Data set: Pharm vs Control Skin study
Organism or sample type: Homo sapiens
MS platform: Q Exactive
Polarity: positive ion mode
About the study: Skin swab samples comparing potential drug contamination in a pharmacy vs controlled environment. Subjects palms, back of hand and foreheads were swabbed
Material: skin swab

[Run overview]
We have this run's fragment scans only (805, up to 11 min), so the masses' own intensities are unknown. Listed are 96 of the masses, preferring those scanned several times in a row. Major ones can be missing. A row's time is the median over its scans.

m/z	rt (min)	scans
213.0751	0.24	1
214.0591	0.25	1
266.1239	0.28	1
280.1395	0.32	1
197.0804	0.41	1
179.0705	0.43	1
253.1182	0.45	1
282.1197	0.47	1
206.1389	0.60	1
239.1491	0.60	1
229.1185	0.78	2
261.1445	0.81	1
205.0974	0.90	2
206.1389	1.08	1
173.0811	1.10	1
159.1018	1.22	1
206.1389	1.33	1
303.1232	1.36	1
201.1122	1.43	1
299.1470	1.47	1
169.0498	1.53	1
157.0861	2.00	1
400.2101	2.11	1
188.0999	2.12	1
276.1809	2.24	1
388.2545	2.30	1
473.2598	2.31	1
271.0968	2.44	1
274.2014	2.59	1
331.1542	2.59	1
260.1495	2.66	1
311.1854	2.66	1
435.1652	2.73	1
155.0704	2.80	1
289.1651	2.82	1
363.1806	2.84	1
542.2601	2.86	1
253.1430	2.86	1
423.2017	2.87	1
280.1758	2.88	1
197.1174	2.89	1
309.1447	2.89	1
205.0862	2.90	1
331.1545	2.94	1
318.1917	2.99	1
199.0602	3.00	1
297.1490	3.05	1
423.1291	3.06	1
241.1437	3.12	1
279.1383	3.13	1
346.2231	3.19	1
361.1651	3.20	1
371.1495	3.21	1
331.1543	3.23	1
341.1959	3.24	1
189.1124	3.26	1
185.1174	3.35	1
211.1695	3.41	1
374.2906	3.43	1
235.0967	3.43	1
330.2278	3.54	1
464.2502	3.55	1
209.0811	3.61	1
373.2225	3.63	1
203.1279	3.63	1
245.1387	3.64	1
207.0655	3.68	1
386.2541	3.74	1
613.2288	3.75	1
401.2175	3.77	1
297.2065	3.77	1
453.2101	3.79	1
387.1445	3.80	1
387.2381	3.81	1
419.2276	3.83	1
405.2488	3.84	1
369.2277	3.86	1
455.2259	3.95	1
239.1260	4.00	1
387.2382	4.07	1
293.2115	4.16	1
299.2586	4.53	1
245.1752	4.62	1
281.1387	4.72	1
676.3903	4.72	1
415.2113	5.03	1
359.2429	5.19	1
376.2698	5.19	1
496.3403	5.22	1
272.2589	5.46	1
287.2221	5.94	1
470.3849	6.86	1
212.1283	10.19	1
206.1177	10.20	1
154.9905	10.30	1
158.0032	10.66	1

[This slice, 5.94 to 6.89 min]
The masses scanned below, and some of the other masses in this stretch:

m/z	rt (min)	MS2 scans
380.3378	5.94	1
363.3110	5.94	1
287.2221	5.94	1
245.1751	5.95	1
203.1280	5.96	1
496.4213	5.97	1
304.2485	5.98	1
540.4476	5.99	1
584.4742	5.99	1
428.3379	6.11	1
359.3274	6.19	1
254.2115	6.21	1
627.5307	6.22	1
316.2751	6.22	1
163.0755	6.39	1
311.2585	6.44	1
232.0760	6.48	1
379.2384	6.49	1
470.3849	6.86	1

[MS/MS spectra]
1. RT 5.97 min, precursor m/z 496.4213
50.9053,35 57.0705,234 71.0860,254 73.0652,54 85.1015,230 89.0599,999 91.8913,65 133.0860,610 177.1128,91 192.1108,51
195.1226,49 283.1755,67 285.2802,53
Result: Tentatively 3,6,9,12,15,18-Hexaoxadotriacontan-1-ol, CCCCCCCCCCCCCCOCCOCCOCCOCCOCCOCCO or a related isomer (C26H54O7, [M+NH4]+).
Peak assignments:
- 283.1755: C12H27O7+
- 195.1226: C8H19O5+
- 85.1015: C6H13+
- 73.0652: C4H9O+
- 71.0860: C5H11+
- 57.0705: C4H9+

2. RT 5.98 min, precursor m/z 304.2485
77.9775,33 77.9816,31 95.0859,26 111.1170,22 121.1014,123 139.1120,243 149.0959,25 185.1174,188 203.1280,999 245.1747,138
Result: Likely Diisopropyl sebacate, CC(C)OC(=O)CCCCCCCCC(=O)OC(C)C (C16H30O4, [M+NH4]+). Class: Fatty Acyls.
Peak assignments:
- 245.1747: C13H25O4+ from *OC(=O)CCCCCCCCC(=O)OC(C)C
- 203.1280: C10H19O4+
- 139.1120: C9H15O+
- 121.1014: C9H13+
Chance of each structure for C16H30O4 [M+NH4]+:
- 0.78 Diisopropyl sebacate, CC(C)OC(=O)CCCCCCCCC(=O)OC(C)C
- 0.22 other

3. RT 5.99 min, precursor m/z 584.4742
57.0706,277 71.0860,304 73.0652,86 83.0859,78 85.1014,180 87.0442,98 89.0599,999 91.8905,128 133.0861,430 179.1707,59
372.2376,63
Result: Tentatively CCCCCCCCCCCCCCOCCOCCOCCOCCOCCOCCOCCOCCO or a related isomer (C30H62O9, [M+NH4]+).
Peak assignments:
- 133.0861: C6H13O3+
- 89.0599: C4H9O2+
- 87.0442: C4H7O2+
- 85.1014: C6H13+
- 83.0859: C6H11+
- 73.0652: C4H9O+
- 71.0860: C5H11+
- 57.0706: C4H9+

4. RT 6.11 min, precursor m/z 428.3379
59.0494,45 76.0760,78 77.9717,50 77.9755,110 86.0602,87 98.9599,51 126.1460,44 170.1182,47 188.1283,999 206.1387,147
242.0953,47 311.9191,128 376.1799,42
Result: Candidate ion formulas, none certain: C24H46NO5+ 0.84. Assuming C24H46NO5+: peaks explained: 206.1387 C9H20NO4+, 188.1283 C9H18NO3+, 170.1182 C9H16NO2+, 86.0602 C4H8NO+, 76.0760 C3H10NO+, 59.0494 C3H7O+.

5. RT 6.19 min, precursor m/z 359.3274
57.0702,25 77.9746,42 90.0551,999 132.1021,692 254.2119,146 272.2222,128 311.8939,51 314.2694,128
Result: Ion C20H43N2O3+, likely [M+NH4]+ of C20H39NO3; structure open.
Peak assignments:
- 314.2694: C18H36NO3+ (loss of C2H7N)
- 272.2222: C15H30NO3+ (loss of C5H13N)
- 132.1021: C6H14NO2+
- 90.0551: C3H8NO2+

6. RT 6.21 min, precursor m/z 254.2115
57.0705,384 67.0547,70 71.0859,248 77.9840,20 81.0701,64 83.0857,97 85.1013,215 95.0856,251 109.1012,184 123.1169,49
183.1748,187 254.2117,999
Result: Tentatively N-Dodecanoyl-N-methylglycine, CCCCCCCCCCCC(=O)N(C)CC(=O)O or a related isomer (C15H29NO3, [M+H-H2O]+).
Peak assignments:
- 254.2117: C15H28NO2+ precursor
- 183.1748: C12H23O+ (loss of C3H5NO)
- 123.1169: C9H15+
- 109.1012: C8H13+
- 95.0856: C7H11+
- 85.1013: C6H13+
- 83.0857: C6H11+
- 81.0701: C6H9+
- 71.0859: C5H11+
- 67.0547: C5H7+
- 57.0705: C4H9+

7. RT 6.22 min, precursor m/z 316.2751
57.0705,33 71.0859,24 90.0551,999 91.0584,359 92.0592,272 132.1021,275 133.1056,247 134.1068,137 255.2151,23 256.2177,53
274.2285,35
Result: Small ions: 90.0551 C3H8NO2+.

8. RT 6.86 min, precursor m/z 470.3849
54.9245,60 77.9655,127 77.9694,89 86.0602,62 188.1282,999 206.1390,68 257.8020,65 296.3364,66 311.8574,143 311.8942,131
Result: Candidate ion formulas, none certain: C27H52NO5+ 0.31. Small ions: 86.0602 C4H8NO+.

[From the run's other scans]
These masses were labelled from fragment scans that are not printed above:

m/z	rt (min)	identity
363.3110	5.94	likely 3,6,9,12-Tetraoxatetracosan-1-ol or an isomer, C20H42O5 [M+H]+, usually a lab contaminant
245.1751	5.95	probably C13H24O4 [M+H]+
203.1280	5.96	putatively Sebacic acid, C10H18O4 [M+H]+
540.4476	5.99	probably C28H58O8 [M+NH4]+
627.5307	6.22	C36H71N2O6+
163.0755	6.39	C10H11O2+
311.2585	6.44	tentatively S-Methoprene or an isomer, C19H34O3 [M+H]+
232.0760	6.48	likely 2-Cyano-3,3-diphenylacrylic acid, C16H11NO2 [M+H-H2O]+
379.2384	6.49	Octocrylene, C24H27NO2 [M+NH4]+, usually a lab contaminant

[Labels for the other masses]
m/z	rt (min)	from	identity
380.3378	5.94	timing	probably [M+NH4]+ of the molecule that gives 363.3110 (likely 3,6,9,12-Tetraoxatetracosan-1-ol or an isomer), usually a lab contaminant
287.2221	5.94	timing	probably [M+H]+ of the molecule that gives 304.2485 (likely Diisopropyl sebacate), usually a lab contaminant
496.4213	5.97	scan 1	tentatively 3,6,9,12,15,18-Hexaoxadotriacontan-1-ol or an isomer, C26H54O7 [M+NH4]+, usually a lab contaminant
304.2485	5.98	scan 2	likely Diisopropyl sebacate, C16H30O4 [M+NH4]+, usually a lab contaminant
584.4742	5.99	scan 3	tentatively CCCCCCCCCCCCCCOCCOCCOCCOCCOCCOCCOCCOCCO or an isomer, C30H62O9 [M+NH4]+, usually a lab contaminant
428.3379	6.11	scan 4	unknown
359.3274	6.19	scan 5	probably C20H39NO3 [M+NH4]+
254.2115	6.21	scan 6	tentatively N-Dodecanoyl-N-methylglycine or an isomer, C15H29NO3 [M+H-H2O]+, usually a lab contaminant
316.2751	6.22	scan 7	unknown
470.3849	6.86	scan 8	unknown

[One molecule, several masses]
- At 5.94 min, 2 masses probably come from one molecule, likely 3,6,9,12-Tetraoxatetracosan-1-ol or an isomer (C20H42O5), usually a lab contaminant: 363.3110 [M+H]+ and 380.3378 [M+NH4]+.
- At 5.98 min, 2 masses probably come from one molecule, likely Diisopropyl sebacate (C16H30O4), usually a lab contaminant: 304.2485 [M+NH4]+ and 287.2221 [M+H]+.